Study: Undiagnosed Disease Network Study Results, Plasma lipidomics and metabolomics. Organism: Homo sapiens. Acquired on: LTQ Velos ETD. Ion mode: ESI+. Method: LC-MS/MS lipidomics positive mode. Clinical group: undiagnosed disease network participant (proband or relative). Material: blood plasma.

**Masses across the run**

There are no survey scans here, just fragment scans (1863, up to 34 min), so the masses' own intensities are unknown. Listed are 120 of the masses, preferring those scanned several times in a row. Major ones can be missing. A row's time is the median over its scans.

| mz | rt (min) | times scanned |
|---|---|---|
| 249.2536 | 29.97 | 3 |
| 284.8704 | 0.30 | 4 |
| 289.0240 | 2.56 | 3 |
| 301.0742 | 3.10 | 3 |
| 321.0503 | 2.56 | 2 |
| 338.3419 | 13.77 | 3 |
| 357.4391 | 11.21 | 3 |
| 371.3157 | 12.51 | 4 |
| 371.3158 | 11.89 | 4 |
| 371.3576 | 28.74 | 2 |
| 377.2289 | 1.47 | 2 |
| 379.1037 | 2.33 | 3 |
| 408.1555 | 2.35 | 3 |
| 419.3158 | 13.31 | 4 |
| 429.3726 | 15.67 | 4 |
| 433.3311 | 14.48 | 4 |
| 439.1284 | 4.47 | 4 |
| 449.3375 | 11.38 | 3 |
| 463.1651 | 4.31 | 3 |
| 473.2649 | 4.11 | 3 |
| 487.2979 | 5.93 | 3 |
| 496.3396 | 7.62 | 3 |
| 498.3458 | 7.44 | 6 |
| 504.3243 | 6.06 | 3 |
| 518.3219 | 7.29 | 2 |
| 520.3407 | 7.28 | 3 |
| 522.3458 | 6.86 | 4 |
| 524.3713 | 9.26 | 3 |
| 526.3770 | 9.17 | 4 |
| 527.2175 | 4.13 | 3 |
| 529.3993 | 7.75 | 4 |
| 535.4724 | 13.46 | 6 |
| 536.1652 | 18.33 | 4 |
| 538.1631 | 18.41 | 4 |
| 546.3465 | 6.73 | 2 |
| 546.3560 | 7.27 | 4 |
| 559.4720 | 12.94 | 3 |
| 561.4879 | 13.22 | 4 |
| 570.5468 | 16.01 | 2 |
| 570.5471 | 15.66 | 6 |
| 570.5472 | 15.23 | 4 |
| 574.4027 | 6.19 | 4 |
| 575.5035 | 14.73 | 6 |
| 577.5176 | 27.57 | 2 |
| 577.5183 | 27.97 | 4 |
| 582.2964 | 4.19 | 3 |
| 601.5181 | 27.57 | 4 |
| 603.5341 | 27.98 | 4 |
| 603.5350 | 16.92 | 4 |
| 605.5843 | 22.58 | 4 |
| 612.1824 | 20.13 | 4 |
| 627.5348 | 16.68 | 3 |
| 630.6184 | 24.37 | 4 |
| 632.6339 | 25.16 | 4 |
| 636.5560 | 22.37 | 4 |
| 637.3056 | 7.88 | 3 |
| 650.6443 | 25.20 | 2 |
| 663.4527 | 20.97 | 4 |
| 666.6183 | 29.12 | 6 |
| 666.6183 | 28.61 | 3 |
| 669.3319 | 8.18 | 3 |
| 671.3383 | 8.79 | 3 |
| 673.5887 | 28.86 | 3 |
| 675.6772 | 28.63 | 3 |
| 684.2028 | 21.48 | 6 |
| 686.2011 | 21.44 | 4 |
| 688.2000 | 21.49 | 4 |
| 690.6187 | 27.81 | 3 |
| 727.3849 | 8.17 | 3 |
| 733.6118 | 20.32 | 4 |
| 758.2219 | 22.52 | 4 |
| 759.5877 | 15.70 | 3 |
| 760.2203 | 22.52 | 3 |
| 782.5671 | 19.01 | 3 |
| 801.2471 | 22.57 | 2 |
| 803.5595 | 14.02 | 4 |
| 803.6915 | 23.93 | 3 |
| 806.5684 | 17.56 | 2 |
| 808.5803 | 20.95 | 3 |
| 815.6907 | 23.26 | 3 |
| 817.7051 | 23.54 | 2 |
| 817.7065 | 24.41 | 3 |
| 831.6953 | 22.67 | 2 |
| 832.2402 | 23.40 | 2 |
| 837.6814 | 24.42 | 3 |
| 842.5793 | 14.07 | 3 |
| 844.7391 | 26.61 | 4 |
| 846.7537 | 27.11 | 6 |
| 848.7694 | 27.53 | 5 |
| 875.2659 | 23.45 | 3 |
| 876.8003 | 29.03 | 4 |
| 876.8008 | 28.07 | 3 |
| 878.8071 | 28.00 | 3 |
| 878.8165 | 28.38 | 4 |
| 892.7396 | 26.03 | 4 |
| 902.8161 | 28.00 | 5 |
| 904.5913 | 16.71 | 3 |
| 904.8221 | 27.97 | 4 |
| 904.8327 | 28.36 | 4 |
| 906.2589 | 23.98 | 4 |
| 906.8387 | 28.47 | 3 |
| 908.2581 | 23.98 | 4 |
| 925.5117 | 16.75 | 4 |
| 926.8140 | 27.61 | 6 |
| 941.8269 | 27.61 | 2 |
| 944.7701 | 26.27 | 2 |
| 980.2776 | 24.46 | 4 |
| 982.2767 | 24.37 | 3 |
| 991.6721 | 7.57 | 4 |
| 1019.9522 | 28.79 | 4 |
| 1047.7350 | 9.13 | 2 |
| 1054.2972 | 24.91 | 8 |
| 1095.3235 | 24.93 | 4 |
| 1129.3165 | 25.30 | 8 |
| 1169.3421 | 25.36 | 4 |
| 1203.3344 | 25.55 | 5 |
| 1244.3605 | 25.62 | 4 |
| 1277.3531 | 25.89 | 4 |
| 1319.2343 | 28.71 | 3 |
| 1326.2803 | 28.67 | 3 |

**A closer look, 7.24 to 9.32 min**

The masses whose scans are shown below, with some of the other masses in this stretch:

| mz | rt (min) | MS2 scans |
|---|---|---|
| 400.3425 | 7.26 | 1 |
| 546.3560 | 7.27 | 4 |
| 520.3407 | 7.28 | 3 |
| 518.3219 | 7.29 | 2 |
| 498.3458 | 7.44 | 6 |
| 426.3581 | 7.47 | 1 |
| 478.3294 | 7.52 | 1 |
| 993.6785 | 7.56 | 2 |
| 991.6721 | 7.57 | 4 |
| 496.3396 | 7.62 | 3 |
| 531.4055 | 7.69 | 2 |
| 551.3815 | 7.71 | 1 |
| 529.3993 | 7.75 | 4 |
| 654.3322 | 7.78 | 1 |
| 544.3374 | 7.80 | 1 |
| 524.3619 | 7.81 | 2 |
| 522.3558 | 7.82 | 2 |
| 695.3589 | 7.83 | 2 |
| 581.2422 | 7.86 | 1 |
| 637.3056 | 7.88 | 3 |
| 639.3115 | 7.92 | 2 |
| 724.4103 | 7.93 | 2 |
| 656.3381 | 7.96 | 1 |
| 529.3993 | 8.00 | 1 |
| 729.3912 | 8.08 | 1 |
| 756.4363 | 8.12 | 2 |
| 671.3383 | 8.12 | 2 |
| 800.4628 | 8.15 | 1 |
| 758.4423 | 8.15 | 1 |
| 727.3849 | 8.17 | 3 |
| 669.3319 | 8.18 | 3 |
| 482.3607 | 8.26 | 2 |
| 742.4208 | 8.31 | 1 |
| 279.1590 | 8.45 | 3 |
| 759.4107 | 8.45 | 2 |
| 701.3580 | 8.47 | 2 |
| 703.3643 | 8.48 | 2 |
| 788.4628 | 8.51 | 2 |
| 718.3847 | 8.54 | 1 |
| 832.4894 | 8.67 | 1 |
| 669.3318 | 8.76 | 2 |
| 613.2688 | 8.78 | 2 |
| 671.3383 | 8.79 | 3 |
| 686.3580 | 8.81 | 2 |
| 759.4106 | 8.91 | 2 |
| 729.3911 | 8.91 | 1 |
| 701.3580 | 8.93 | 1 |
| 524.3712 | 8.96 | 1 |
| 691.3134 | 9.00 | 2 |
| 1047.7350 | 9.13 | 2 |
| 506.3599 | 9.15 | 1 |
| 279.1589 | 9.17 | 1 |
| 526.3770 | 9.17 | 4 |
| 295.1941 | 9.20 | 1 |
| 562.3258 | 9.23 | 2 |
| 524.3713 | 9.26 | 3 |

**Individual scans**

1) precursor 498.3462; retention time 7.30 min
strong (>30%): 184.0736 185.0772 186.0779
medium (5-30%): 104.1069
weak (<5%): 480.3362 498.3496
Tentative composition C24H51NO7P+. (p = 0.88) Class: Glycerophospholipids. The selected precursor is its M+2 isotope peak.

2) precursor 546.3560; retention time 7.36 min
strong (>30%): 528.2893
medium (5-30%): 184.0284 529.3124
Composition C28H53NO7P+; not identified further. A better scan would help confirm this. Much of the strong signal is not assigned to this ion.

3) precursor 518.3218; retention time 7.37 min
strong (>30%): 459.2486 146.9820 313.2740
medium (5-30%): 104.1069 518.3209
A weak lead: LPC 16:0, C24H50NO7P, [M+Na]+. (p = 0.64).
Peaks: 104.1069 C5H14NO+; 146.9820 C2H5NaO4P+; 313.2740 C19H37O3+; 459.2486 C21H41NaO7P+ (loss of C3H9N); 518.3209 precursor

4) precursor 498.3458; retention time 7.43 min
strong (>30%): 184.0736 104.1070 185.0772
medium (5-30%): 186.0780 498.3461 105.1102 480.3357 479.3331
Tentative composition C24H51NO7P+. The selected precursor is its M+2 isotope peak. (p = 0.58)

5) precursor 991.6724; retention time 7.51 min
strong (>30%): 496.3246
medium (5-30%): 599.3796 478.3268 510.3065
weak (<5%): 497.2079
Composition C48H101N2O14P2+; not identified further. A better scan would help confirm this. (p = 0.96)

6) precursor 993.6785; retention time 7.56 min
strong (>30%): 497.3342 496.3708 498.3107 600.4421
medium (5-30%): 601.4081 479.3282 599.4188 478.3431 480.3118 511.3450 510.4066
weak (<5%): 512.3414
Tentative composition C48H101N2O14P2+. The selected precursor is its M+2 isotope peak. (p = 0.64)

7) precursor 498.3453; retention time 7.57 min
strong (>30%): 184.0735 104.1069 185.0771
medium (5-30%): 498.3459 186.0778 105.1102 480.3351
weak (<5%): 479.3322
Tentative composition C24H51NO7P+. The selected precursor is its M+2 isotope peak. (p = 0.77)

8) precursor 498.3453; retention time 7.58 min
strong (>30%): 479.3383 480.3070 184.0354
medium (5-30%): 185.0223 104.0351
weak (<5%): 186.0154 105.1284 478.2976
Tentative composition C24H51NO7P+. The selected precursor is its M+2 isotope peak. (p = 0.64)

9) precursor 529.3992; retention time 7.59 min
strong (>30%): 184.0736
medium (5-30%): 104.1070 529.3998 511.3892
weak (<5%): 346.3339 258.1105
Tentative formulas, best first: C32H53N2O4+, score 0.83; C25H58N2O7P+, score 0.15. Top candidate: [M+H]+ of C32H52N2O4. Under C32H53N2O4+: fragments: 511.3892 C32H51N2O3+, 104.1070 C5H14NO+. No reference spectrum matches.

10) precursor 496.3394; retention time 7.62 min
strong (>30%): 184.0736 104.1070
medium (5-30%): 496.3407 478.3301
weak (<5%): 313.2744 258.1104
Level 3: LPC 16:0 | C24H50NO7P | [M+H]+.
Peaks: 104.1070 C5H14NO+; 184.0736 C5H15NO4P+; 478.3301 C24H49NO6P+ (loss of H2O); 496.3407 precursor

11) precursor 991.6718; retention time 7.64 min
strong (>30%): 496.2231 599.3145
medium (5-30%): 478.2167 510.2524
Comes out with scan 10, and the two masses fit one molecule, C24H50NO7P, as [M+H]+ there and [2M+H]+ here. The ion is then C48H101N2O14P2+.
Peaks: 510.2524 C26H42NO5P2+

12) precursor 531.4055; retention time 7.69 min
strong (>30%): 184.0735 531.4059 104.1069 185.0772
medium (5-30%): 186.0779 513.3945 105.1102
Mass differences fit H2O to 513.3945. Low-mass fragments fit 104.1069 C5H14NO+. Commonly read as 104.1069 (choline), though other structures fit. No confident formula. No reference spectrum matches.

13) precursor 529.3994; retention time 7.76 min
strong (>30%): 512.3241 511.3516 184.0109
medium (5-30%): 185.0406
Tentative composition C32H53N2O4+. A better scan would help confirm this. Much of the strong signal is not assigned to this ion.

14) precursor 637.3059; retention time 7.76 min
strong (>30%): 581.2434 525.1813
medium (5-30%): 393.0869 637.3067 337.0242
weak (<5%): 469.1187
Tentative composition C33H51O8P2+. This ion alone may not settle the call. (p = 0.65).
Peaks: 337.0242 C11H15O8P2+; 393.0869 C15H23O8P2+; 469.1187 C21H27O8P2+ (loss of C12H24); 525.1813 C25H35O8P2+ (loss of C8H16); 581.2434 C29H43O8P2+ (loss of C4H8); 637.3067 precursor

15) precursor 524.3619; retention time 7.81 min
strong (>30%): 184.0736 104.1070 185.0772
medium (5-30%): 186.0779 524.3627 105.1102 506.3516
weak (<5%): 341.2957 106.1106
Composition C26H53NO7P+; not identified further. (p = 0.96) Class: Glycerophospholipids. The selected precursor is its M+2 isotope peak.

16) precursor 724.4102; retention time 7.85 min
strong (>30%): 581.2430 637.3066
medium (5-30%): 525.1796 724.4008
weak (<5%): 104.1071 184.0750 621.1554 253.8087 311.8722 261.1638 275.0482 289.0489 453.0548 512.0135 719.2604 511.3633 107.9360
Tentative formulas, best first: C34H62NO15+, score 0.64. Top candidate: [M+NH4]+ of C34H58O15. Under C34H62NO15+: fragments: 637.3066 C29H49O15+, 581.2430 C25H41O15+, 525.1796 C21H33O15+, 184.0750 C12H10NO+. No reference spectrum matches.

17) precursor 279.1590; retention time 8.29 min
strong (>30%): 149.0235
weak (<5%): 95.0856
[M+H]+ of C16H22O4; a weak lead is Dibutyl phthalate, CCCCOC(=O)c1ccccc1C(=O)OCCCC or something close to it. (p = 0.52). Class: Benzene and substituted derivatives.
Peaks: 149.0235 C8H5O3+ (loss of C8H18O)

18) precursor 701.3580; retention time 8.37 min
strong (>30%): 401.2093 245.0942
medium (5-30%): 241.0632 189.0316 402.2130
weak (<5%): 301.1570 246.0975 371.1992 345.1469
Tentative composition C35H59O10P2+. (p = 0.75).
Peaks: 189.0316 C7H10O4P+; 241.0632 C11H14O4P+; 245.0942 C11H18O4P+; 401.2093 C20H34O6P+

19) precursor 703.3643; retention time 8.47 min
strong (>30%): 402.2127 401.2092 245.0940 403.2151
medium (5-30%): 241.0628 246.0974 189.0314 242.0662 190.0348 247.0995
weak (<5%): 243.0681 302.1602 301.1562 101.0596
Tentative composition C35H59O10P2+. The selected precursor is its M+2 isotope peak. (p = 0.68)

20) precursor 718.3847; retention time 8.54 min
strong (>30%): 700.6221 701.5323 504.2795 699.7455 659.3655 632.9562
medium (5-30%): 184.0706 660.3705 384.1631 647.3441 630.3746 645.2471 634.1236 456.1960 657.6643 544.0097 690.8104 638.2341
Tentative composition C35H62NO10P2+. This ion alone may not settle the call. Much of the strong signal is not assigned to this ion.

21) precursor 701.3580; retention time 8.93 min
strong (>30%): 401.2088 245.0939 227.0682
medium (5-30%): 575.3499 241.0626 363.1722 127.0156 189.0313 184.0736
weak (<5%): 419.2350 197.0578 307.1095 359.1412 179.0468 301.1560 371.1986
Tentative composition C35H59O10P2+. (p = 0.56).
Peaks: 127.0156 C2H8O4P+; 189.0313 C7H10O4P+; 197.0578 C6H14O5P+; 227.0682 C7H16O6P+; 241.0626 C11H14O4P+; 245.0939 C11H18O4P+; 307.1095 C16H20O4P+; 363.1722 C20H28O4P+; 401.2088 C20H34O6P+; 419.2350 C24H36O4P+

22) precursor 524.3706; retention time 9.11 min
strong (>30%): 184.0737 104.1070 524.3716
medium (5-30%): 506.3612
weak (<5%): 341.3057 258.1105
Lipid: LPC 18:0 (C26H54NO7P, [M+H]+). Branching and the place of the chain on the backbone are not determined.
Peaks: 104.1070 C5H14NO+; 184.0737 C5H15NO4P+; 506.3612 C26H53NO6P+ (loss of H2O); 524.3716 precursor

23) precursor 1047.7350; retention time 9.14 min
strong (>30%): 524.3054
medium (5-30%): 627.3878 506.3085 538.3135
Tentative composition C52H109N2O14P2+. A better scan would help confirm this. Much of the strong signal is not assigned to this ion.

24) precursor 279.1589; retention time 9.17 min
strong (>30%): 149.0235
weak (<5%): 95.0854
[M+H]+ of C16H22O4; a weak lead is Dibutyl phthalate, CCCCOC(=O)c1ccccc1C(=O)OCCCC or something close to it. (p = 0.52). Class: Benzene and substituted derivatives.
Peaks: 149.0235 C8H5O3+ (loss of C8H18O)

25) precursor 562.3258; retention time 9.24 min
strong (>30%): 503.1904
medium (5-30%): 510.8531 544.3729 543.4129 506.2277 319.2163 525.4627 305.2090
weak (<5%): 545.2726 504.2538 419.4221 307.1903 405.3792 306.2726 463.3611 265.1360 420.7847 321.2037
Comes out with scan 22, and the two masses fit one molecule, C26H54NO7P, as [M+H]+ there and [M+K]+ here. The ion is then C26H54KNO7P+.

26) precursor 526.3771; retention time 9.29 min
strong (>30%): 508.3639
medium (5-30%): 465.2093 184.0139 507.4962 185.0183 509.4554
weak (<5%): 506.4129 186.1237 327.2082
Composition C26H55NO7P+; not identified further. The selected precursor is its M+2 isotope peak.

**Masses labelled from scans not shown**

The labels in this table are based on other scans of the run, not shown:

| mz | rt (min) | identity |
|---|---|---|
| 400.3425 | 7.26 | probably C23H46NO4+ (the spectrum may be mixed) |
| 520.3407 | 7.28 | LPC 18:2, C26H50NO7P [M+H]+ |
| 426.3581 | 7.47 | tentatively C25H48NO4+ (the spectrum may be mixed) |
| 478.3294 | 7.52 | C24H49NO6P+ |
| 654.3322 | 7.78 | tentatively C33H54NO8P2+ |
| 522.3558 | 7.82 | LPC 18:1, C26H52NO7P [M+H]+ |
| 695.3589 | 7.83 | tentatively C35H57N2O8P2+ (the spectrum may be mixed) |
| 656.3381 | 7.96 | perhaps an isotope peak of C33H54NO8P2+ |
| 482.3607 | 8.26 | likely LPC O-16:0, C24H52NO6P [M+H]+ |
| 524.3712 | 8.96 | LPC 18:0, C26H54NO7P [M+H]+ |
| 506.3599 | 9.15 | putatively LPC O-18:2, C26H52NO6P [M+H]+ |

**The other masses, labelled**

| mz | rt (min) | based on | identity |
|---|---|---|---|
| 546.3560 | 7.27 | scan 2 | probably C28H53NO7P+ (the spectrum may be mixed) |
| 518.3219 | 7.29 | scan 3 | tentatively LPC 16:0, C24H50NO7P [M+Na]+ |
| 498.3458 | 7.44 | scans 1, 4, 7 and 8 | perhaps an isotope peak of C24H51NO7P+ |
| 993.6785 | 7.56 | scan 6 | perhaps an isotope peak of C48H101N2O14P2+ |
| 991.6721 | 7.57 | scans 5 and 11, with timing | probably [2M+H]+ of the molecule that gives 496.3396 (LPC 16:0) |
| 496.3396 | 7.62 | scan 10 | LPC 16:0, C24H50NO7P [M+H]+ |
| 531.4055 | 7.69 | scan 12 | no label |
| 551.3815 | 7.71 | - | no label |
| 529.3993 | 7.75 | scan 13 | tentatively C32H53N2O4+ (the spectrum may be mixed) |
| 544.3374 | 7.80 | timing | probably [M+Na]+ of the molecule that gives 522.3558 (LPC 18:1) |
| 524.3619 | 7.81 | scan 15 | perhaps an isotope peak of C26H53NO7P+ |
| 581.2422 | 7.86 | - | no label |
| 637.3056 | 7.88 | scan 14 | tentatively C33H51O8P2+ |
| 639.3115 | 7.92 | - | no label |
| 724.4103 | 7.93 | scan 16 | no label |
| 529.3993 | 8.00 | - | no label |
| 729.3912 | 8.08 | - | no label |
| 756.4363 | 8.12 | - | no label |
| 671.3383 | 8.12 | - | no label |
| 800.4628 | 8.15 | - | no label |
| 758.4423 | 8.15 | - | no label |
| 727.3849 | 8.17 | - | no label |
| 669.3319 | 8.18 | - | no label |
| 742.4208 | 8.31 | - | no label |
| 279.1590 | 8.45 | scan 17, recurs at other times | tentatively Dibutyl phthalate or an isomer, C16H22O4 [M+H]+, usually a lab contaminant (perhaps background, or a peak's tail) |
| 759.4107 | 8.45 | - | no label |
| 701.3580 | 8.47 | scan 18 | tentatively C35H59O10P2+ |
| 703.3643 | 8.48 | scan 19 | perhaps an isotope peak of C35H59O10P2+ |
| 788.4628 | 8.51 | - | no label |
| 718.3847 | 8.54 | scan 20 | tentatively C35H62NO10P2+ (the spectrum may be mixed) |
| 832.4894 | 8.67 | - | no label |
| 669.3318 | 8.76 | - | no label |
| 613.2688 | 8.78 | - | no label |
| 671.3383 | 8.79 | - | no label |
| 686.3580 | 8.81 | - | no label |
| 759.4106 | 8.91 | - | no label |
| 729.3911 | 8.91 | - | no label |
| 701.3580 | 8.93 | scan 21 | tentatively C35H59O10P2+ |
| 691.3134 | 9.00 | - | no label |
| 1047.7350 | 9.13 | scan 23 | tentatively C52H109N2O14P2+ (the spectrum may be mixed) |
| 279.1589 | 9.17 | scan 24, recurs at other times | tentatively Dibutyl phthalate or an isomer, C16H22O4 [M+H]+, usually a lab contaminant (perhaps background, or a peak's tail) |
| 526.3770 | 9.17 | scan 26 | perhaps an isotope peak of C26H55NO7P+ |
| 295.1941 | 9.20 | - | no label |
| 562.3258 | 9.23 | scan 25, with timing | probably [M+K]+ of the molecule that gives 524.3713 (LPC 18:0) |
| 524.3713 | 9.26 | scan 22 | LPC 18:0, C26H54NO7P [M+H]+ |

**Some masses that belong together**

- At 7.62 min, 2 masses probably come from one molecule, LPC 16:0 (C24H50NO7P): 496.3396 [M+H]+ and 991.6721 [2M+H]+.
- At 7.82 min, 2 masses probably come from one molecule, LPC 18:1 (C26H52NO7P): 522.3558 [M+H]+ and 544.3374 [M+Na]+.
- At 9.26 min, 2 masses probably come from one molecule, LPC 18:0 (C26H54NO7P): 524.3713 [M+H]+ and 562.3258 [M+K]+.